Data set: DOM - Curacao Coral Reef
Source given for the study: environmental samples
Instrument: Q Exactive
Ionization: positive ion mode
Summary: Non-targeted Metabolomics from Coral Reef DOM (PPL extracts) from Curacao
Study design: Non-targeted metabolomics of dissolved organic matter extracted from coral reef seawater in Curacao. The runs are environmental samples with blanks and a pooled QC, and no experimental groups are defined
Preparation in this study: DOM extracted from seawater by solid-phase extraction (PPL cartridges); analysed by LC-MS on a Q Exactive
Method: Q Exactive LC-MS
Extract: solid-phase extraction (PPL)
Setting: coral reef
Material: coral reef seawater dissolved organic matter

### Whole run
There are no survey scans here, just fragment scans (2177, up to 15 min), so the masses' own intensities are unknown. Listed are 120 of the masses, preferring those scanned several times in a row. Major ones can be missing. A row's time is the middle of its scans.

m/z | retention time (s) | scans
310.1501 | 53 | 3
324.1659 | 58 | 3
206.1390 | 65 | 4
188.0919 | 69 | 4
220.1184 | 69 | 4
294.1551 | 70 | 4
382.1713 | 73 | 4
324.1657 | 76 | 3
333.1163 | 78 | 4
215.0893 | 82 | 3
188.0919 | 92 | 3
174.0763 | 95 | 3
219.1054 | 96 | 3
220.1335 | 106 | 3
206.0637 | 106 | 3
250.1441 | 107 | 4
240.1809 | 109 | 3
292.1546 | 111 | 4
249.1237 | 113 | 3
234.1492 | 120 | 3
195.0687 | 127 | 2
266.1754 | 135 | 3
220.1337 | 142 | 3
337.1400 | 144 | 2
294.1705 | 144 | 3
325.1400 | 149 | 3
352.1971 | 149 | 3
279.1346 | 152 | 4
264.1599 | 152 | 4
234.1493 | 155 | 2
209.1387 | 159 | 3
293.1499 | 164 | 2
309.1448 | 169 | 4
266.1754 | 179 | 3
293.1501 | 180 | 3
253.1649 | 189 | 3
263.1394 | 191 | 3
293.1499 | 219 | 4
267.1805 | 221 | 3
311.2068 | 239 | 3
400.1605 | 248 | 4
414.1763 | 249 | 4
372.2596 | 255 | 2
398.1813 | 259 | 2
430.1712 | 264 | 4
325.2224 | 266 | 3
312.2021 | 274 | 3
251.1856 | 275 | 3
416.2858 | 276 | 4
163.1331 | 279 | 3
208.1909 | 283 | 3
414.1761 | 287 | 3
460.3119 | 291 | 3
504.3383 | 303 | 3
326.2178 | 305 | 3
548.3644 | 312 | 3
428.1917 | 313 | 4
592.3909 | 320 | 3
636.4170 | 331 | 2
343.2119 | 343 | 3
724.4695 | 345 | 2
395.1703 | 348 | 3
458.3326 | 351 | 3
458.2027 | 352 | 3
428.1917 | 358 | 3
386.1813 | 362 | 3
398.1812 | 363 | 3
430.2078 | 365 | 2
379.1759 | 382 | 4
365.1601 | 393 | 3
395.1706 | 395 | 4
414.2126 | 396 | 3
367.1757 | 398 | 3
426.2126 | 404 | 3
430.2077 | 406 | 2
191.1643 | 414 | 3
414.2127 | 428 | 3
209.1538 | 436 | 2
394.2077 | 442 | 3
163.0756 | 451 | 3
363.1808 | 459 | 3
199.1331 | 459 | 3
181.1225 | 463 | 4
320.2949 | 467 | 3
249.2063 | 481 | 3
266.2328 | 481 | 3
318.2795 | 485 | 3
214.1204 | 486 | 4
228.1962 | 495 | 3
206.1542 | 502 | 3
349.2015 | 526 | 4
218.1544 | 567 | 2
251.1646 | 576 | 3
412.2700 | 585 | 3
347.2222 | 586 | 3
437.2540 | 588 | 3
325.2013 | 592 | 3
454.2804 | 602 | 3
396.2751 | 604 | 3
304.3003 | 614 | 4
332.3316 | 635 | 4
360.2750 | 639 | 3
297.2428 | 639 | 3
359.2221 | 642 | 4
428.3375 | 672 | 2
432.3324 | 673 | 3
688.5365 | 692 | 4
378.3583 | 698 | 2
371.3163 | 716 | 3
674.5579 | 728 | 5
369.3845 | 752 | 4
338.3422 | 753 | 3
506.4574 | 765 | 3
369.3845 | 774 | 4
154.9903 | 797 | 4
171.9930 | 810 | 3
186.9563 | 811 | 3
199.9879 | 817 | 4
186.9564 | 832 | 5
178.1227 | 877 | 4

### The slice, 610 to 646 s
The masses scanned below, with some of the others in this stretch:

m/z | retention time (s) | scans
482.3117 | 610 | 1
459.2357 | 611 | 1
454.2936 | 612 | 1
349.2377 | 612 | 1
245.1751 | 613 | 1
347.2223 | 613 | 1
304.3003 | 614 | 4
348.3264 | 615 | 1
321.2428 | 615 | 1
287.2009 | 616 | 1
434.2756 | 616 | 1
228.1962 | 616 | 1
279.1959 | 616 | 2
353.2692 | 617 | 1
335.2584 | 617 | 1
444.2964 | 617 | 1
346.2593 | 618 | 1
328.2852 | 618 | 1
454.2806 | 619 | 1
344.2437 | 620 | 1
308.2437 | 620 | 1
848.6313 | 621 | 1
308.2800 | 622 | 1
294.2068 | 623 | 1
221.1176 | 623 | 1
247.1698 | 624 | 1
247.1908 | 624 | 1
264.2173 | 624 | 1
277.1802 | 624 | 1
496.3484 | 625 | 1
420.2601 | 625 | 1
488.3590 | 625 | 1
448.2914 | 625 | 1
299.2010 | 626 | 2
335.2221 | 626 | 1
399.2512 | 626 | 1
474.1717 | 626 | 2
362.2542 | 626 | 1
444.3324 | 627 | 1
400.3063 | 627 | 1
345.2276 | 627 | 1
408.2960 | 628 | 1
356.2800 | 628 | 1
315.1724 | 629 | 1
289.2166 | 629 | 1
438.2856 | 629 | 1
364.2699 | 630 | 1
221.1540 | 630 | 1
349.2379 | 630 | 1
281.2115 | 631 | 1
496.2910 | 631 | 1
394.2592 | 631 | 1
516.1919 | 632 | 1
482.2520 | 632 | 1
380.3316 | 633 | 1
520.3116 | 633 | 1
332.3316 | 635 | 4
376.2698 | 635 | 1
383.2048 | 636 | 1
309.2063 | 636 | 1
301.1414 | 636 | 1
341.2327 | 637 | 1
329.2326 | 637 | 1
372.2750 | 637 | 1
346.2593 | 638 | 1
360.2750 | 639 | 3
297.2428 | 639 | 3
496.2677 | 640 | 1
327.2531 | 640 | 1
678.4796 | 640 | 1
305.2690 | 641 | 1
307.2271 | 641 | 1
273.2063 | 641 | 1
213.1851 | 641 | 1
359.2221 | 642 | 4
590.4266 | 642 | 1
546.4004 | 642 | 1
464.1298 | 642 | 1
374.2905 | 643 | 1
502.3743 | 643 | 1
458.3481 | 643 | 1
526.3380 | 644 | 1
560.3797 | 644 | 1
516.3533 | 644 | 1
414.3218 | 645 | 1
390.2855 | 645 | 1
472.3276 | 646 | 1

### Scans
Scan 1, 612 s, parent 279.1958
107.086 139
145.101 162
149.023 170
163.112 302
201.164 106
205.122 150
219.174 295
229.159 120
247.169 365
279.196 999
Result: Assigned product ions: 247.169 C16H23O2+, 219.174 C15H23O+, 205.122 C13H17O2+, 163.112 C11H15O+, 145.101 C11H13+, 107.086 C8H11+. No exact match. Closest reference: Methyl jasmonate, CCC=CCC1C(=O)CCC1CC(=O)OC ([M+H]+ 225.1485), shifted by +54.0470 (+C4H6). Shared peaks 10, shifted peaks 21. Formula C17H26O3, [M+H]+. The scaffold is a hypothesis.

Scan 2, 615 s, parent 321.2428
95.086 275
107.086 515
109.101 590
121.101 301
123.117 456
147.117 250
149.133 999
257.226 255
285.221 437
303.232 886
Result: Peaks explained: 303.232 C20H31O2+, 149.133 C11H17+. Ion formula C20H33O3+; adduct and structure open. Confidence 1.00. Likely class: Prenol lipids.

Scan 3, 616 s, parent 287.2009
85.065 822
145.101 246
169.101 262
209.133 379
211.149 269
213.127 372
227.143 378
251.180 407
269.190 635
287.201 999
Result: Assigned ions: 269.190 C19H25O+, 251.180 C19H23+, 85.065 C5H9O+. Ion formula C19H27O2+; adduct and structure open. Confidence 1.00.

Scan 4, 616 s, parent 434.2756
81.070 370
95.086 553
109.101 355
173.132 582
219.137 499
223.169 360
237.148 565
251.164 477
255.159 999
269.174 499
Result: Ion C21H40NO8+, likely [M+NH4]+ of C21H36O8; structure open. This scan alone may not settle the call. Confidence 0.85.

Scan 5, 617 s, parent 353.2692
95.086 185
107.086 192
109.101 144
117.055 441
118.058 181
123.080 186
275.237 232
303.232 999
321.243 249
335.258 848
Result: Peaks explained: 335.258 C21H35O3+, 321.243 C20H33O3+, 303.232 C20H31O2+, 275.237 C19H31O+, 117.055 C5H9O3+, 107.086 C8H11+. Ion C21H37O4+, likely [M+H]+ of C21H36O4; structure open. Confidence 0.97.
Possible structures for C21H36O4 [M+H]+ (probability): 7% CCCCCC1(O)C(C)=C(C)C(=O)C1CCCCCCCC(=O)OC; 4% CCCCC1C(=O)C(C)=C(C)C1(O)CCCCCCCCC(=O)OC; 89% something else

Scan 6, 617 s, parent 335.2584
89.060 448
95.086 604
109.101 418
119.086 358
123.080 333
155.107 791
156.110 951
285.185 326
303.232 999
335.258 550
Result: Appears at about the same time as scan 5, and together they fit one molecule, C21H36O4, as [M+H]+ there and [M+H-H2O]+ here. So this ion is probably C21H35O3+.

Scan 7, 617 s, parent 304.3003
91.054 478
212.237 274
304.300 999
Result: Fragment formulas: 212.237 C14H30N+, 91.054 C7H7+. Ion formula C21H38N+; adduct and structure open. Confidence 1.00. Likely class: Benzene and substituted derivatives.

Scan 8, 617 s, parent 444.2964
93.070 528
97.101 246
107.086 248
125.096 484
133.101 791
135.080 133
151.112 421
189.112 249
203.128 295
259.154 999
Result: Fragment formulas: 259.154 C13H23O5+, 133.101 C10H13+, 93.070 C7H9+. Ion formula probably C23H42NO7+. Confidence 0.54.

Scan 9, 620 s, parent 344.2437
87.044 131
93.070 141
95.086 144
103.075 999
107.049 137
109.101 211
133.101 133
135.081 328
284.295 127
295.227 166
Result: Assigned product ions: 135.081 C9H11O+, 103.075 C5H11O2+. Ion formula probably C18H34NO5+. Confidence 0.54.

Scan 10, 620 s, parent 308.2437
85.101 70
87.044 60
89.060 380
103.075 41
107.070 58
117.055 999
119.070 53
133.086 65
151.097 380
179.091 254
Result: Peaks explained: 151.097 C6H15O4+, 117.055 C5H9O3+, 89.060 C4H9O2+. Ion C15H34NO5+, likely [M+NH4]+ of C15H30O5; structure open. Confidence 0.97.
Possible structures for C15H30O5 [M+NH4]+ (probability): 8% methyl 2-[2-(2-octoxyethoxy)ethoxy]acetate, CCCCCCCCOCCOCCOCC(=O)OC; 5% CCCCCCCCOCCOCCOCCOC=O (in silico); 87% something else

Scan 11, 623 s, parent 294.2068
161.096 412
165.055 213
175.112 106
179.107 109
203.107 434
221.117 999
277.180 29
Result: Peaks explained: 221.117 C13H17O3+, 165.055 C9H9O3+, 161.096 C11H13O+. Ion formula C17H28NO3+; adduct and structure open. Confidence 1.00.

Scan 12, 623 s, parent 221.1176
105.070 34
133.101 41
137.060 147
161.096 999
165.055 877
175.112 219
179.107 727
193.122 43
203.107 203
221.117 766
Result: Fragments: 179.107 C11H15O2+, 175.112 C12H15O+, 165.055 C9H9O3+, 161.096 C11H13O+. Ion formula C13H17O3+; adduct and structure open. Confidence 1.00.

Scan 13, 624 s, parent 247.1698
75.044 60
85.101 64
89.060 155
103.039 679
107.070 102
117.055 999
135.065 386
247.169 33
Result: Low-mass fragments fit 89.060 C4H9O2+, 85.101 C6H13+, 75.044 C3H7O2+.

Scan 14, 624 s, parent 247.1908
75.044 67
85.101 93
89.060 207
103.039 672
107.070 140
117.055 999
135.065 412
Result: Assigned product ions: 135.065 C5H11O4+, 117.055 C5H9O3+, 107.070 C4H11O3+, 103.039 C4H7O3+, 89.060 C4H9O2+, 85.101 C6H13+. Ion C13H27O4+, likely [M+H]+ of C13H26O4; structure open. Confidence 0.92.

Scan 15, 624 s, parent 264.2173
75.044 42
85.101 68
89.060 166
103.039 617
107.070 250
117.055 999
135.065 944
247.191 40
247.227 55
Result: Appears at about the same time as scan 14, and together they fit one molecule, C13H26O4, as [M+H]+ there and [M+NH4]+ here. The ion is then C13H30NO4+.

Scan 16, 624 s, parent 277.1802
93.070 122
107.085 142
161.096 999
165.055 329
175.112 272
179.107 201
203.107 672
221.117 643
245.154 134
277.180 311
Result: Peaks explained: 221.117 C13H17O3+, 203.107 C13H15O2+, 165.055 C9H9O3+, 161.096 C11H13O+. Ion formula C17H25O3+; adduct and structure open. Confidence 1.00.
Possible structures for C17H24O3 [M+H]+ (probability): 10% CC(C)(C)C1=CC(=CC(=O)CO)C=C(C(C)(C)C)C1=O; 90% something else

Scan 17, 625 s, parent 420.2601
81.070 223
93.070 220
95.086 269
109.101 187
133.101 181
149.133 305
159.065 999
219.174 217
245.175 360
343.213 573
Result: Fragments: 343.213 C18H31O6+, 159.065 C7H11O4+. Ion C20H38NO8+, likely [M+NH4]+ of C20H34O8; structure open. Confidence 0.98.

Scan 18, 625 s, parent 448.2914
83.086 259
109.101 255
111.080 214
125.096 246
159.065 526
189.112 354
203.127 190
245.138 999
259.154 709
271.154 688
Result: Ion C22H42NO8+, likely [M+NH4]+ of C22H38O8; structure open. This scan alone may not settle the call. Confidence 0.89.

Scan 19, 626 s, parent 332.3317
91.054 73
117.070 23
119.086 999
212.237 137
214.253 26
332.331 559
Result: Assigned product ions: 212.237 C14H30N+, 119.086 C9H11+, 91.054 C7H7+. Ion formula C23H42N+; adduct and structure open. Confidence 1.00. Likely class: Benzene and substituted derivatives.

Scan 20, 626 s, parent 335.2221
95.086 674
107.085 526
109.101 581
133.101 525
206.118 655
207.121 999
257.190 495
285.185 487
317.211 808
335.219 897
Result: Mass differences fit H2O to 317.211. Low-mass fragments fit 133.101 C10H13+, 109.101 C8H13+, 107.085 C8H11+, 95.086 C7H11+.

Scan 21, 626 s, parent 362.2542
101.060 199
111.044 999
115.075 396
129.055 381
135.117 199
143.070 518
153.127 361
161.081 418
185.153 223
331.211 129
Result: Ion formula C18H36NO6+; adduct and structure open. Confidence 1.00. Likely class: Fatty Acyls.

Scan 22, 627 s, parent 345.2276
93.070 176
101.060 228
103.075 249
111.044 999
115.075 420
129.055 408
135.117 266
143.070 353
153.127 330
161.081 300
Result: Fragments: 115.075 C6H11O2+, 111.044 C6H7O2+. Ion C18H33O6+, likely [M+H]+ of C18H32O6; structure open. Confidence 0.97. Likely class: Fatty Acyls.

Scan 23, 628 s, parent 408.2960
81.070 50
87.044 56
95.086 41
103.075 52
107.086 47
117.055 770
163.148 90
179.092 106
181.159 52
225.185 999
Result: Low-mass fragments fit 163.148 C12H19+, 117.055 C5H9O3+, 103.075 C5H11O2+, 87.044 C4H7O2+, 81.070 C6H9+. Tentative formulas, best first: C20H42NO7+ 0.37.

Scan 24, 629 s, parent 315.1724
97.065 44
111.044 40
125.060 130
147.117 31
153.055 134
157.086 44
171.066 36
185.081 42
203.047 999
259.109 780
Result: Peaks explained: 259.109 C12H20O4P+, 203.047 C8H12O4P+, 97.065 C6H9O+. Ion C16H28O4P+, likely [M+H]+ of C16H27O4P; structure open. Confidence 0.94.
Possible structures for C16H27O4P [M+H]+ (probability): 19% COP(=O)(OC)Oc1ccc(C(C)(C)C)cc1C(C)(C)C (in silico); 81% something else

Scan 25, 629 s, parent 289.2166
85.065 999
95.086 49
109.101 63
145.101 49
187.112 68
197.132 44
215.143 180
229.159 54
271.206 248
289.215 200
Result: Fragment formulas: 271.206 C19H27O+, 85.065 C5H9O+. Ion formula C19H29O2+; adduct and structure open. Confidence 1.00.

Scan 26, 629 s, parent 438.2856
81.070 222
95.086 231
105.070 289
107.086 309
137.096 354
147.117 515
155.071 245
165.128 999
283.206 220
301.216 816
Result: Peaks explained: 301.216 C20H29O2+, 165.128 C11H17O+. Ion C24H40NO6+, likely [M+NH4]+ of C24H36O6; structure open. Confidence 0.99. Likely class: Prenol lipids.

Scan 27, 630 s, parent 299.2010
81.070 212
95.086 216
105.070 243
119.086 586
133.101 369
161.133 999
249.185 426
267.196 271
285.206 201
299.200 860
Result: Fragments: 161.133 C12H17+, 119.086 C9H11+. Ion formula C20H27O2+; adduct and structure open. Confidence 1.00.

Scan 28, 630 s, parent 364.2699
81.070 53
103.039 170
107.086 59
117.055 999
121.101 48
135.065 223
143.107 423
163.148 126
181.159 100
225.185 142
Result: Fragments: 143.107 C8H15O2+, 117.055 C5H9O3+. Ion C18H38NO6+, likely [M+NH4]+ of C18H34O6; structure open. Confidence 0.97.

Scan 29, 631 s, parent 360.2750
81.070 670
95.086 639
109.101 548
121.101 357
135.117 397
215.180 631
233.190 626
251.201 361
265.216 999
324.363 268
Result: Fragment formulas: 265.216 C17H29O2+, 233.190 C16H25O+, 215.180 C16H23+, 109.101 C8H13+, 95.086 C7H11+, 81.070 C6H9+. Ion C19H38NO5+, likely [M+NH4]+ of C19H34O5; structure open. Confidence 0.95.

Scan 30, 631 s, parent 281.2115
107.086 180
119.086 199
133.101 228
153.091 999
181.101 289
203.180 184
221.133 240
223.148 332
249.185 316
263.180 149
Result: Fragment formulas: 249.185 C16H25O2+, 153.091 C9H13O2+. Ion formula C17H29O3+; adduct and structure open. Confidence 0.99.

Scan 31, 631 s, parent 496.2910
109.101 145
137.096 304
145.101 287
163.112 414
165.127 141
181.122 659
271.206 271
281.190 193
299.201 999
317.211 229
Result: Assigned ions: 299.201 C20H27O2+, 181.122 C11H17O2+, 163.112 C11H15O+. Ion C26H42NO8+, likely [M+NH4]+ of C26H38O8; structure open. Confidence 0.99. Likely class: Prenol lipids.

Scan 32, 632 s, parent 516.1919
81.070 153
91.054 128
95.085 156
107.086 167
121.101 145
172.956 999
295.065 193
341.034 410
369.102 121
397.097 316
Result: Assigned product ions: 397.097 C20H23Cl2O4+, 341.034 C16H15Cl2O4+, 295.065 C16H17Cl2O+, 172.956 C7H3Cl2O+. Ion formula probably C25H36Cl2NO6+. Confidence 0.56.

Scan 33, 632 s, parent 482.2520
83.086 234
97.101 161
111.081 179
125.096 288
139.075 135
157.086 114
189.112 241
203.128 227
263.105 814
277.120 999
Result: Peaks explained: 277.120 C13H22ClO4+, 263.105 C12H20ClO4+, 125.096 C8H13O+. Ion formula probably C22H41ClNO8+. Confidence 0.53.

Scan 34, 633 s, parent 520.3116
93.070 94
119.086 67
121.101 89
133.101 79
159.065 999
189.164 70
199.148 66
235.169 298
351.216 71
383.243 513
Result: Tentative formulas, best first: C25H46NO10+ 0.74. Top candidate: [M+NH4]+ of C25H42O10. If C25H46NO10+: fragments: 383.243 C21H35O6+, 235.169 C15H23O2+, 159.065 C7H11O4+, 93.070 C7H9+.

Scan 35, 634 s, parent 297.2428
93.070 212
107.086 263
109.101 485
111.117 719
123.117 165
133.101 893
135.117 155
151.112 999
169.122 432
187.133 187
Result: Ion formula C18H33O3+; adduct and structure open. Confidence 0.97.

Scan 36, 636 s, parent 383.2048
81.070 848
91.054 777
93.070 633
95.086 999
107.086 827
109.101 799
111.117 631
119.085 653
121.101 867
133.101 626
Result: [M+Na]+ of C18H32O7; probably Tributyl citrate, CCCCOC(=O)CC(O)(CC(=O)OCCCC)C(=O)OCCCC or a near isomer. Another ion of the same compound would help confirm this. Confidence 0.80.

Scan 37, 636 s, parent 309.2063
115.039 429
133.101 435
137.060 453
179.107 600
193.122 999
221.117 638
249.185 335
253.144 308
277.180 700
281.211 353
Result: Fragments: 277.180 C17H25O3+, 221.117 C13H17O3+, 193.122 C12H17O2+, 179.107 C11H15O2+, 137.060 C8H9O2+, 133.101 C10H13+. Ion formula C18H29O4+; adduct and structure open. Confidence 1.00.

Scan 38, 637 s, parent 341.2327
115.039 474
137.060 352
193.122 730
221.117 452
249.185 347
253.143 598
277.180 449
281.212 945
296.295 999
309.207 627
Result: Mass differences fit CH4O to 309.207, C2H4O2 to 281.212. Assigned product ions: 281.212 C17H29O3+, 193.122 C12H17O2+. Ion C19H33O5+, likely [M+H]+ of C19H32O5; structure open. Confidence 0.77.

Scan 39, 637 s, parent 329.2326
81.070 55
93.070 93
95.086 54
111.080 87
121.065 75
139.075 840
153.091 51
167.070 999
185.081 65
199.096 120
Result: Fragment formulas: 199.096 C10H15O4+, 167.070 C9H11O3+, 139.075 C8H11O2+, 93.070 C7H9+. Ion C18H33O5+, likely [M+H]+ of C18H32O5; structure open. Confidence 0.88.

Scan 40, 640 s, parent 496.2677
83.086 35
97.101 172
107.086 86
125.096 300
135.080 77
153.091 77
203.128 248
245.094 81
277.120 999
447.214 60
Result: Ion C23H43ClNO8+, likely [M+NH4]+ of C23H39ClO8; structure open. Confidence 0.78. Likely class: Carboxylic acids and derivatives.

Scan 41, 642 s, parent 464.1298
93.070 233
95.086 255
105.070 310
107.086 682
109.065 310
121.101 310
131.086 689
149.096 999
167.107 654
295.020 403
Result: Low-mass fragments fit 167.107 C10H15O2+, 149.096 C10H13O+, 131.086 C10H11+, 109.065 C7H9O+, 107.086 C8H11+. Tentative formulas, best first: C16H28NNaO11P+ 0.12.

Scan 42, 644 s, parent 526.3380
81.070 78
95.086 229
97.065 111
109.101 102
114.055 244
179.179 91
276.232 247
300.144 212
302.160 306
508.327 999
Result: Mass differences fit H2O to 508.327. [M+H]+ of C28H47NO8; a weak lead is Tumonoic Acid B, CCCCCCCC=C(C)C(O)C(C)C(=O)N1CCCC1C(=O)OC(C(=O)OC(C)C(=O)O)C(C)CC or something close to it. Confidence 0.52. Likely class: Peptidomimetics.
Possible structures for C28H47NO8 [M+H]+ (probability): 29% Tumonoic Acid B, CCCCCCCC=C(C)C(O)C(C)C(=O)N1CCCC1C(=O)OC(C(=O)OC(C)C(=O)O)C(C)CC; 71% something else

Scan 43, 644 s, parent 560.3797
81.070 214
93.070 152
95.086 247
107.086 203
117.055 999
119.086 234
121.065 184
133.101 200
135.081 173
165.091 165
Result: Assigned product ions: 119.086 C9H11+, 117.055 C5H9O3+, 95.086 C7H11+. Ion C29H54NO9+, likely [M+NH4]+ of C29H50O9; structure open. Confidence 0.84.
Possible structures for C29H50O9 [M+NH4]+ (probability): 7% CCCCCCCCc1ccc(OCCOCCOCCOCCOCCOCCOCC(=O)OC)cc1; 4% CCCCCCCCc1ccc(OCCOCCOCCOCCOCCOCCOCCC(=O)O)cc1; 89% something else

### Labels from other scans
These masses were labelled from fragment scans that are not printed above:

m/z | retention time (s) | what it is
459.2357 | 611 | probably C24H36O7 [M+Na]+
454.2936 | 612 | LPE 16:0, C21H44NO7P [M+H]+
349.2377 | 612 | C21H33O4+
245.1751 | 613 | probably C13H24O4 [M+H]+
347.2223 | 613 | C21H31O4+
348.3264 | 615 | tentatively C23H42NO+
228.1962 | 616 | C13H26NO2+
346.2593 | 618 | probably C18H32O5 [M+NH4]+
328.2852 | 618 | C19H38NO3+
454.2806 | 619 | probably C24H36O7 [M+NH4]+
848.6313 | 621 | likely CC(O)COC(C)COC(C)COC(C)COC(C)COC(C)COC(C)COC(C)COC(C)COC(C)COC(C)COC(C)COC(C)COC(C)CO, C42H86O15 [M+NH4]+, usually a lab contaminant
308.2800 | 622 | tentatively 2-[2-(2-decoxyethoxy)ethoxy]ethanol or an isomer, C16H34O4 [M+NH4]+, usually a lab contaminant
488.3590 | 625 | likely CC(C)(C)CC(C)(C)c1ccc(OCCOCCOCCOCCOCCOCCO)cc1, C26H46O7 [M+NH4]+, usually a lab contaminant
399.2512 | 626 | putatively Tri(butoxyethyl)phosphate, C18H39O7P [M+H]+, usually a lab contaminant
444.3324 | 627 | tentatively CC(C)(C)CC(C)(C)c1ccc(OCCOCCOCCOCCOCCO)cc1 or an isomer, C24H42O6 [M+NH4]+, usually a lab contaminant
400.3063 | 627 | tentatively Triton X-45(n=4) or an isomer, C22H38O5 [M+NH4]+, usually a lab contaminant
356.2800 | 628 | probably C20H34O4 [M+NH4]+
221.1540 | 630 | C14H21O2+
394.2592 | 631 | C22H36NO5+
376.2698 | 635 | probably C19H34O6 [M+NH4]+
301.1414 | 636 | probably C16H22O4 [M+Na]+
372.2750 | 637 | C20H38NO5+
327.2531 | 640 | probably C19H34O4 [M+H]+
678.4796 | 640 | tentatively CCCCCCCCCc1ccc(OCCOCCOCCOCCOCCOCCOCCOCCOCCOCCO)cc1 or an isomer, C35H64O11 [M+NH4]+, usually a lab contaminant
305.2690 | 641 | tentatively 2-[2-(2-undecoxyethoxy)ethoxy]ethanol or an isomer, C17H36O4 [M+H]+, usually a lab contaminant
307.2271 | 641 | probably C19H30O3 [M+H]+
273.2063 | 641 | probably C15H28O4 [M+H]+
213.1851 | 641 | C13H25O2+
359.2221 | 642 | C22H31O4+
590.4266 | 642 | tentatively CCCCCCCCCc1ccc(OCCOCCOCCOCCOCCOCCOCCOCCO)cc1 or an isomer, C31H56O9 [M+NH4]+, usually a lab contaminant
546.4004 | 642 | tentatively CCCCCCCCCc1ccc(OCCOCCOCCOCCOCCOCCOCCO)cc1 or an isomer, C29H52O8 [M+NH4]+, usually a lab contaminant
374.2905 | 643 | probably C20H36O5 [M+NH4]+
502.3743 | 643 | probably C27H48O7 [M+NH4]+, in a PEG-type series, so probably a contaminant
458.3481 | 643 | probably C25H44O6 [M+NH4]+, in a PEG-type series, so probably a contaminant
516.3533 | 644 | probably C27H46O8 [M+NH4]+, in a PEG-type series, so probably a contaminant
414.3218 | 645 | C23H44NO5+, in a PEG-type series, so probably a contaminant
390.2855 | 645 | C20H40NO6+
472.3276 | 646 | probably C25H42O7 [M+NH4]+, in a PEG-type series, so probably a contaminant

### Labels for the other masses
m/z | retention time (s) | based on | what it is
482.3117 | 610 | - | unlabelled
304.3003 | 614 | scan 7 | C21H38N+
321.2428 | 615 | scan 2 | C20H33O3+
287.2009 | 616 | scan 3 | C19H27O2+
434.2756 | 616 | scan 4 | probably C21H36O8 [M+NH4]+
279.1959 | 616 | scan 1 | probably C17H26O3 [M+H]+
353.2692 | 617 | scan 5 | probably C21H36O4 [M+H]+
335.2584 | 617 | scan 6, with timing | probably [M+H-H2O]+ of the molecule that gives 353.2692 (C21H36O4)
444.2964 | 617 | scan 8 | tentatively C23H42NO7+
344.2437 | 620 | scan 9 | tentatively C18H34NO5+
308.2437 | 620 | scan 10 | probably C15H30O5 [M+NH4]+
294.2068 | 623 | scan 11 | C17H28NO3+
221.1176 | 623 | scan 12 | C13H17O3+
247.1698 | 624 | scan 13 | unlabelled
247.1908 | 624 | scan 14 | probably C13H26O4 [M+H]+
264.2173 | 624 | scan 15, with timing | probably [M+NH4]+ of the molecule that gives 247.1908 (C13H26O4)
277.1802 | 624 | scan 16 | C17H25O3+
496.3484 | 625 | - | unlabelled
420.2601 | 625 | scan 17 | probably C20H34O8 [M+NH4]+
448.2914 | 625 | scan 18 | probably C22H38O8 [M+NH4]+
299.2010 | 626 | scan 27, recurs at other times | C20H27O2+ (perhaps background, or a peak's tail)
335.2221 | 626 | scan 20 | unlabelled
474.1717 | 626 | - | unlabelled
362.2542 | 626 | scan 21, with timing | probably [M+NH4]+ of the molecule that gives 345.2276 (C18H32O6)
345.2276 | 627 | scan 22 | probably C18H32O6 [M+H]+
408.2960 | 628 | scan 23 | unlabelled
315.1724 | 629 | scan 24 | probably C16H27O4P [M+H]+
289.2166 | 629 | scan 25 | C19H29O2+
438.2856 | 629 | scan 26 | probably C24H36O6 [M+NH4]+
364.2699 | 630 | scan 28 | probably C18H34O6 [M+NH4]+
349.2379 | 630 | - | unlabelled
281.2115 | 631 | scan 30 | C17H29O3+
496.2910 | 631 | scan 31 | probably C26H38O8 [M+NH4]+
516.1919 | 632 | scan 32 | tentatively C25H36Cl2NO6+
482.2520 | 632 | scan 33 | tentatively C22H41ClNO8+
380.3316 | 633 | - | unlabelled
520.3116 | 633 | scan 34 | unlabelled
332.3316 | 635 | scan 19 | C23H42N+
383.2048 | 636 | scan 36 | likely Tributyl citrate or an isomer, C18H32O7 [M+Na]+, usually a lab contaminant
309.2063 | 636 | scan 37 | C18H29O4+
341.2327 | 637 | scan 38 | probably C19H32O5 [M+H]+
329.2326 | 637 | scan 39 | probably C18H32O5 [M+H]+
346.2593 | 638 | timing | probably [M+NH4]+ of the molecule that gives 329.2326 (C18H32O5)
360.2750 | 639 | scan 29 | probably C19H34O5 [M+NH4]+
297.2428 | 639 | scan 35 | C18H33O3+
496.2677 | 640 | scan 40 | probably C23H39ClO8 [M+NH4]+
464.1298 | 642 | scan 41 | unlabelled
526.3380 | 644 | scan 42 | tentatively Tumonoic Acid B or an isomer, C28H47NO8 [M+H]+
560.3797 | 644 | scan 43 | probably C29H50O9 [M+NH4]+, in a PEG-type series, so probably a contaminant

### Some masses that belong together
- At 617 s, 2 masses probably come from one molecule, C21H36O4: 353.2692 [M+H]+ and 335.2584 [M+H-H2O]+.
- At 624 s, 2 masses probably come from one molecule, C13H26O4: 247.1908 [M+H]+ and 264.2173 [M+NH4]+.
- At 627 s, 2 masses probably come from one molecule, C18H32O6: 345.2276 [M+H]+ and 362.2542 [M+NH4]+.
- At 637 s, 2 masses probably come from one molecule, C18H32O5: 329.2326 [M+H]+ and 346.2593 [M+NH4]+.